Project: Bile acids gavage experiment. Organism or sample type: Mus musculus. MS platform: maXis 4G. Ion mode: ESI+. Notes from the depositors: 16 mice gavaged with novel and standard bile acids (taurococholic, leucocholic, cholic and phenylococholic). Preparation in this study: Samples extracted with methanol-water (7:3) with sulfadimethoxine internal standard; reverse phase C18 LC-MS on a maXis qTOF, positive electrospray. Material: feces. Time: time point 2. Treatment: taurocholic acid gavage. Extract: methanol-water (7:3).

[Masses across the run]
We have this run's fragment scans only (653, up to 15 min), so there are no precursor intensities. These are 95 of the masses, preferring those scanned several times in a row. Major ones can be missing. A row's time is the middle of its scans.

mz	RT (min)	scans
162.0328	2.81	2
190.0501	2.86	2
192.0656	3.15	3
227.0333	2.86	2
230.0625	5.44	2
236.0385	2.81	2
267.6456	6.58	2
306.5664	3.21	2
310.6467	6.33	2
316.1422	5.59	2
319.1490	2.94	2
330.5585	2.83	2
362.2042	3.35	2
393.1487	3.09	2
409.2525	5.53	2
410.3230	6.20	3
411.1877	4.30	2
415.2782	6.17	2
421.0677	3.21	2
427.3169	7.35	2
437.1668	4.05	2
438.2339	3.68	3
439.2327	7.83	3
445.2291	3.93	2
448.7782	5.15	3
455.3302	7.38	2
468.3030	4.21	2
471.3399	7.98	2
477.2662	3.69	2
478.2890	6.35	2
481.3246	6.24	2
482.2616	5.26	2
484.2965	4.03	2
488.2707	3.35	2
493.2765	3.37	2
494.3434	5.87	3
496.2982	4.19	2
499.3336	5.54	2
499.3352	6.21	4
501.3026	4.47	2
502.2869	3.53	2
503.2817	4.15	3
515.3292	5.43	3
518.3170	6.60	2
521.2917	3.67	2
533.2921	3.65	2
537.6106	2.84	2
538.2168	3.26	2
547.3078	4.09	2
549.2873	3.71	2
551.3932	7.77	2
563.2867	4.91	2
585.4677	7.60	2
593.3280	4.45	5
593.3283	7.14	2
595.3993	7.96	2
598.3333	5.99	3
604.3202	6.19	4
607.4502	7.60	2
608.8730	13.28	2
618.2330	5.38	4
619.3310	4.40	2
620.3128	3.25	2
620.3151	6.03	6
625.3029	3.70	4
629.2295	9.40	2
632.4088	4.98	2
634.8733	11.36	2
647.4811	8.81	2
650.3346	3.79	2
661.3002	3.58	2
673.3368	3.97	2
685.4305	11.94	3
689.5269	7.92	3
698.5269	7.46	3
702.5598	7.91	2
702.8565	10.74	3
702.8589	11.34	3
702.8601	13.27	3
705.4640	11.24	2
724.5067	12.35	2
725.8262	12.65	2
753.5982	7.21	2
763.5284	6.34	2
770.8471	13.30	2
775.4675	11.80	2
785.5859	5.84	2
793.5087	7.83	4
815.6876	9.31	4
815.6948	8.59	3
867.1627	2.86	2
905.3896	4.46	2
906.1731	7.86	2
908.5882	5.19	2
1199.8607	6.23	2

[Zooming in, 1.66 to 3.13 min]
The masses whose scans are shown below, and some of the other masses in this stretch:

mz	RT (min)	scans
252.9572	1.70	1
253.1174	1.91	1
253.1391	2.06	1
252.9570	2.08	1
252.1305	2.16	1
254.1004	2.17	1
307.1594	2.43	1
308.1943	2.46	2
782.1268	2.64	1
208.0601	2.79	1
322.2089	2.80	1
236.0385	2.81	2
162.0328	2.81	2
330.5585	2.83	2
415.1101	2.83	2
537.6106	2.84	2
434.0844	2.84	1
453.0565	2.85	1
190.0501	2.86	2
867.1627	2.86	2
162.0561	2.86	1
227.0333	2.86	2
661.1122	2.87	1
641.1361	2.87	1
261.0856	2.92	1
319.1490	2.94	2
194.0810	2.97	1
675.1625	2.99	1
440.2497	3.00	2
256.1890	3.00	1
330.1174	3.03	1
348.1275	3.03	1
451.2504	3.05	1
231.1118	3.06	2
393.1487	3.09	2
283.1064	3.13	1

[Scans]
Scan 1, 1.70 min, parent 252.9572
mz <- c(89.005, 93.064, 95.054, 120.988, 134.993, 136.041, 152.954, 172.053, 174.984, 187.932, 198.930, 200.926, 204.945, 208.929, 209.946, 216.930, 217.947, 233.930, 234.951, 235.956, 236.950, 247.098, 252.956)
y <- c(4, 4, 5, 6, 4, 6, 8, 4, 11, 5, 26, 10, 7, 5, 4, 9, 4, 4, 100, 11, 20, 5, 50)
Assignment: Reads as inorganic or metal-containing ion. This scan alone may not settle the call. Estimated probability 0.75.

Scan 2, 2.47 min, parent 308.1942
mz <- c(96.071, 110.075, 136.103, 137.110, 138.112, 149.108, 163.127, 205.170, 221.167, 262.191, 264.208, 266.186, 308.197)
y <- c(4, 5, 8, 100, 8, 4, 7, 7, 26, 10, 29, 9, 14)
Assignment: Mass differences fit CO2 to 264.208, CH2O2 to 262.191. Best ion formula, uncertain: C16H26N3O3+. This scan alone may not settle the call. Some main peaks are unassigned, so the spectrum may be mixed.

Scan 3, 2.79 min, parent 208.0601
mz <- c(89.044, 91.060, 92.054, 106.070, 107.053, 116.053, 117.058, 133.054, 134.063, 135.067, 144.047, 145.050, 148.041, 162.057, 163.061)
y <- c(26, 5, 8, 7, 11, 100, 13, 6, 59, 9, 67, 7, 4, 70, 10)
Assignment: Mass differences fit CH2O2 to 162.057. Best ion formula, uncertain: C10H10NO4+. This ion alone may not settle the call. Some main peaks are unassigned, so the spectrum may be mixed.

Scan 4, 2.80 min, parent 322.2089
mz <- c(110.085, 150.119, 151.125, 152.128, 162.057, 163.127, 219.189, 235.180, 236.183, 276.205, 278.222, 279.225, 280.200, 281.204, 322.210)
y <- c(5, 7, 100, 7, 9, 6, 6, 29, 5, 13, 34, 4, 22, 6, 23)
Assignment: Mass differences fit C2H2O to 280.200, CO2 to 278.222, CH2O2 to 276.205.

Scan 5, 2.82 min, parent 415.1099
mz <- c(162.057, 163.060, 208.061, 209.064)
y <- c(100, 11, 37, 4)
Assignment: The ion is C20H19N2O8+. This ion alone may not settle the call. Some main peaks are unassigned, so the spectrum may be mixed.

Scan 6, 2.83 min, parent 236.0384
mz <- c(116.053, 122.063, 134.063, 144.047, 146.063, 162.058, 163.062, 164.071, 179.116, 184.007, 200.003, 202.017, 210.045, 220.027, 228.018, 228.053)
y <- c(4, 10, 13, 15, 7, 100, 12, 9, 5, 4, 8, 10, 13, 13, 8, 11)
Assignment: Formula candidates: C8H14NO3S2+ 0.27.

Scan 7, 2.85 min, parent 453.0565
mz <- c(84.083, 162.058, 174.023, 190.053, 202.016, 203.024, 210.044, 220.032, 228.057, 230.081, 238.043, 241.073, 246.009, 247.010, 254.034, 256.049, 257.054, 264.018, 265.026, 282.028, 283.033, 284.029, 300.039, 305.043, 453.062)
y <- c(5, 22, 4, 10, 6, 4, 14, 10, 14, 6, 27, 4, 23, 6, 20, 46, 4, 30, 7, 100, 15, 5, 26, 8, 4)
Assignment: Formula candidates: C18H17N2O10S+ 0.27.

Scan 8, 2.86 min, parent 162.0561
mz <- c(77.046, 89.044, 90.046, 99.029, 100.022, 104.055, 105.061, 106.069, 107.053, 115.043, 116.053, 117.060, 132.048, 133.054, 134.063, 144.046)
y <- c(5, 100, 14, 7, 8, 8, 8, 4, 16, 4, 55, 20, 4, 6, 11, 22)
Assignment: Mass differences fit H2O to 144.046, CO to 134.063. Best ion formula, uncertain: C6H12NO2S+. The call may need more than this one scan.

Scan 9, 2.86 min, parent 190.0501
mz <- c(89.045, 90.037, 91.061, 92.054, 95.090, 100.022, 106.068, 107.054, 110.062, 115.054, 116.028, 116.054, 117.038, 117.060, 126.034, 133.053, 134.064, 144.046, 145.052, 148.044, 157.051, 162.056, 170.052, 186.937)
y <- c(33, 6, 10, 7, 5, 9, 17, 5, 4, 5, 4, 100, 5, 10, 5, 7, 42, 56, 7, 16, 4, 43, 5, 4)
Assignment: Reads as metal adduct ion. Estimated probability 0.68.

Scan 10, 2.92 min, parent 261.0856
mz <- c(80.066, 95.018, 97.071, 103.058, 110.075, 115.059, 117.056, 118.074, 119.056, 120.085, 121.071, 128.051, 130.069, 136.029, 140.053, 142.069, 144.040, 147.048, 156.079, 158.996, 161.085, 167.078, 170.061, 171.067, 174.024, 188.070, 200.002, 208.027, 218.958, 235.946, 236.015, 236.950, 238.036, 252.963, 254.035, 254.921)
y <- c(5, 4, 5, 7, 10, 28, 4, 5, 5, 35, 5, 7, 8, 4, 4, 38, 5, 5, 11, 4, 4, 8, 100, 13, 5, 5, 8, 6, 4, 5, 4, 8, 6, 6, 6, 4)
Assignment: Best ion formula, uncertain: C13H13N2O4+.

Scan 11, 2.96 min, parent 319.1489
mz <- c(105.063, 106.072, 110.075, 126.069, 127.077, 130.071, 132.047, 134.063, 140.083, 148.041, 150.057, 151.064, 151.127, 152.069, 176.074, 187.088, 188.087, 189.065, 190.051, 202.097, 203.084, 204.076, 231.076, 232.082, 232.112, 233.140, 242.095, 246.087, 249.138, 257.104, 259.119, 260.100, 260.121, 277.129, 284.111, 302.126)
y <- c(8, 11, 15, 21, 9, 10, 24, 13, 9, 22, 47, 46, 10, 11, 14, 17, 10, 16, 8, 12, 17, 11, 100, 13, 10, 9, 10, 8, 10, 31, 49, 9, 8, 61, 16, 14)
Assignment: Mass differences fit NH3 to 302.126. Peaks explained: 277.129 C13H17N4O3+, 259.119 C13H15N4O2+, 257.104 C13H13N4O2+, 231.076 C12H11N2O3+, 187.088 C11H11N2O+, 148.041 C8H6NO2+. Ion C14H19N6O3+, likely [M+H]+ of C14H18N6O3; structure open. Estimated probability 0.76.

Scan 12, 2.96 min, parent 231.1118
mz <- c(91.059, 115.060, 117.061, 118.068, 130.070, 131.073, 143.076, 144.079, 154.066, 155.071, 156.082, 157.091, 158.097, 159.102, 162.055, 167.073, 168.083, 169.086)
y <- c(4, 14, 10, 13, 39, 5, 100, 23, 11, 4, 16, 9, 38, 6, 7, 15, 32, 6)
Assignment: Mass differences fit C2H5NO2 to 156.082. The ion is C13H15N2O2+. This scan alone may not settle the call. Some main peaks are unassigned, so the spectrum may be mixed.

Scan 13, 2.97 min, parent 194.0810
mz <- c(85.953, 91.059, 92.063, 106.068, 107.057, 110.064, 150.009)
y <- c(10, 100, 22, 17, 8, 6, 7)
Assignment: Best ion formula, uncertain: C10H12NO3+. Some main peaks are unassigned, so the spectrum may be mixed.

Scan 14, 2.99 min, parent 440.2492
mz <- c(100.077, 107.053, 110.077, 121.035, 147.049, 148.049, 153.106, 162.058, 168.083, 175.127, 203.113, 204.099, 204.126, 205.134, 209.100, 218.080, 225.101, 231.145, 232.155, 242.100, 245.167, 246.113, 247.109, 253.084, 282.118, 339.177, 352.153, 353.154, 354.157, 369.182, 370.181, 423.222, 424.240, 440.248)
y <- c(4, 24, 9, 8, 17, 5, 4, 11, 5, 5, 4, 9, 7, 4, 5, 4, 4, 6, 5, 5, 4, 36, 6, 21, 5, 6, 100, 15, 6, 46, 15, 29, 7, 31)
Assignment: Best ion formula, uncertain: C25H34N3O4+. The call may need more than this one scan. Estimated probability 0.56.
Possible structures for C25H33N3O4 [M+H]+ (probability): O=C(C=Cc1ccc(O)cc1)NCCCNCCCCNC(=O)CCc1ccc(O)cc1 (in silico) 11%; something else 89%

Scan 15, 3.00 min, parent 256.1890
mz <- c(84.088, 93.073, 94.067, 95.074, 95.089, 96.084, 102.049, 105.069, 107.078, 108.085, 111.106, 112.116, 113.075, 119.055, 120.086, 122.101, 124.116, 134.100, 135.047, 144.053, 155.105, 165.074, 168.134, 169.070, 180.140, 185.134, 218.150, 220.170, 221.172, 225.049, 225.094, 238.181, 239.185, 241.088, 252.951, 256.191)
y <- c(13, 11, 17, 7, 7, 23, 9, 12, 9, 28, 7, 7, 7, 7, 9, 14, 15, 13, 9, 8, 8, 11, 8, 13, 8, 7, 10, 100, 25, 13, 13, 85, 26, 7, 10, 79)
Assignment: Mass differences fit H2O to 238.181, 2 H2O to 220.170. Peaks explained: 238.181 C14H24NO2+, 220.170 C14H22NO+, 105.069 C8H9+. Ion C14H26NO3+, likely [M+H]+ of C14H25NO3; structure open.

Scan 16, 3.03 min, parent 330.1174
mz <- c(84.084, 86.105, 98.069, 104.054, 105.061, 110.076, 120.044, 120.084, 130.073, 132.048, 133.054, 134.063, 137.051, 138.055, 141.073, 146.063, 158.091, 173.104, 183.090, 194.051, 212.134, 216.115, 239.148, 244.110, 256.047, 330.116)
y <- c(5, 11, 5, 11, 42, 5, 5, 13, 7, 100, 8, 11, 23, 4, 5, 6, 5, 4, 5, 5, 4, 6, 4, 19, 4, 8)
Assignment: Best ion formula, uncertain: C15H16N5O4+. This scan alone may not settle the call. Some main peaks are unassigned, so the spectrum may be mixed.

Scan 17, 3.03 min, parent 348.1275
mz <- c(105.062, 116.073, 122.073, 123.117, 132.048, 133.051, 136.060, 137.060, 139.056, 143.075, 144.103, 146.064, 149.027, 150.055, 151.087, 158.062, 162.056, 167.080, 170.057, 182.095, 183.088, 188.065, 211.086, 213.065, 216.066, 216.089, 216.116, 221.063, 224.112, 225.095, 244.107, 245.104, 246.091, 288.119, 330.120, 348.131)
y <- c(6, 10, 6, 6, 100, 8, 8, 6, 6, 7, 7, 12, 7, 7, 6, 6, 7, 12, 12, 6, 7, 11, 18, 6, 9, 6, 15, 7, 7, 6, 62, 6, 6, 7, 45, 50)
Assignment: Mass differences fit H2O to 330.120. Low-mass fragments fit 123.117 C9H15+.

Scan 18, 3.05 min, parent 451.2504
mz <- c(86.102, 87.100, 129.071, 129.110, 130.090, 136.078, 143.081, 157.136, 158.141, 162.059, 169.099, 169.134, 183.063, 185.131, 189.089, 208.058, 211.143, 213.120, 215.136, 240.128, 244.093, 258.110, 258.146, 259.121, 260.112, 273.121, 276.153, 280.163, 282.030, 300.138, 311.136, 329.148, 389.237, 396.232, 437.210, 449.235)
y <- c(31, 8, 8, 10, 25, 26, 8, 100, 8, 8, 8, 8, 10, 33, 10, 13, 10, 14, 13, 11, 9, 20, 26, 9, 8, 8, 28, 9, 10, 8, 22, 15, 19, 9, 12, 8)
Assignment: Low-mass fragments fit 143.081 C6H11N2O2+, 129.071 C10H9+.

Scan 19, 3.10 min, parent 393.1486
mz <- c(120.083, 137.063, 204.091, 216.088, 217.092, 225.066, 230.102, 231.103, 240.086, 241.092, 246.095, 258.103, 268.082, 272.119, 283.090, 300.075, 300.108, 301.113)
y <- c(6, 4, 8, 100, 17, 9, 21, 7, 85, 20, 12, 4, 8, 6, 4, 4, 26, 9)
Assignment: Fragments: 300.108 C14H14N5O3+, 240.086 C11H14NO5+, 230.102 C10H16NO5+, 225.066 C13H9N2O2+. [M+H]+ of C16H20N6O6; best candidate, uncertain: COC(=O)NC(C(=O)OC)C(O)Cc1c(C)nc2n(C)c3nc[nH]c3c(=O)n12. Estimated probability 0.62.
Possible structures for C16H20N6O6 [M+H]+ (probability): COC(=O)NC(C(=O)OC)C(O)Cc1c(C)nc2n(C)c3nc[nH]c3c(=O)n12 62%; COC(=O)NC(CC(O)c1c(C)nc2n(C)c3nc[nH]c3c(=O)n12)C(=O)OC (in silico) 3%; something else 35%

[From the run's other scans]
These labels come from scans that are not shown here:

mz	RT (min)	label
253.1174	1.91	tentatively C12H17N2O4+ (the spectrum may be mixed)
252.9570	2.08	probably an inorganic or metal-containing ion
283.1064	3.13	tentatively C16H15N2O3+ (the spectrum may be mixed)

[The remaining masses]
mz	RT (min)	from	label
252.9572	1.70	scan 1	probably an inorganic or metal-containing ion
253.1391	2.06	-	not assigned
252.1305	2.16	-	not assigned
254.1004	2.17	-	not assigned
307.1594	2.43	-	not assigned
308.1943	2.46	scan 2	tentatively C16H26N3O3+ (the spectrum may be mixed)
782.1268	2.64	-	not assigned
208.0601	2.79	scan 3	tentatively C10H10NO4+ (the spectrum may be mixed)
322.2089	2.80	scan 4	not assigned
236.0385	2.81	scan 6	not assigned
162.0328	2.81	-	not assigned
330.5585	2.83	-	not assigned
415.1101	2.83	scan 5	probably C20H19N2O8+ (the spectrum may be mixed)
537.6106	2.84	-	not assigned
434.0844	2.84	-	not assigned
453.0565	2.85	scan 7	not assigned
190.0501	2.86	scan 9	probably a metal adduct ion
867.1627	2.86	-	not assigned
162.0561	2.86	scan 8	tentatively C6H12NO2S+
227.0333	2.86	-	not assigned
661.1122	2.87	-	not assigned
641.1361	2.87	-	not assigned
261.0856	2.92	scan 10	tentatively C13H13N2O4+
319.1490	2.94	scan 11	probably C14H18N6O3 [M+H]+
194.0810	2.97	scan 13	tentatively C10H12NO3+ (the spectrum may be mixed)
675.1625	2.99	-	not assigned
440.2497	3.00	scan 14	tentatively C25H34N3O4+
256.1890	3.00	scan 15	probably C14H25NO3 [M+H]+
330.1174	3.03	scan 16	tentatively C15H16N5O4+ (the spectrum may be mixed)
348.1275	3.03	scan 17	not assigned
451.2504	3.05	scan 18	not assigned
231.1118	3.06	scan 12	probably C13H15N2O2+ (the spectrum may be mixed)
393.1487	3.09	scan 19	tentatively COC(=O)NC(C(=O)OC)C(O)Cc1c(C)nc2n(C)c3nc[nH]c3c(=O)n12, C16H20N6O6 [M+H]+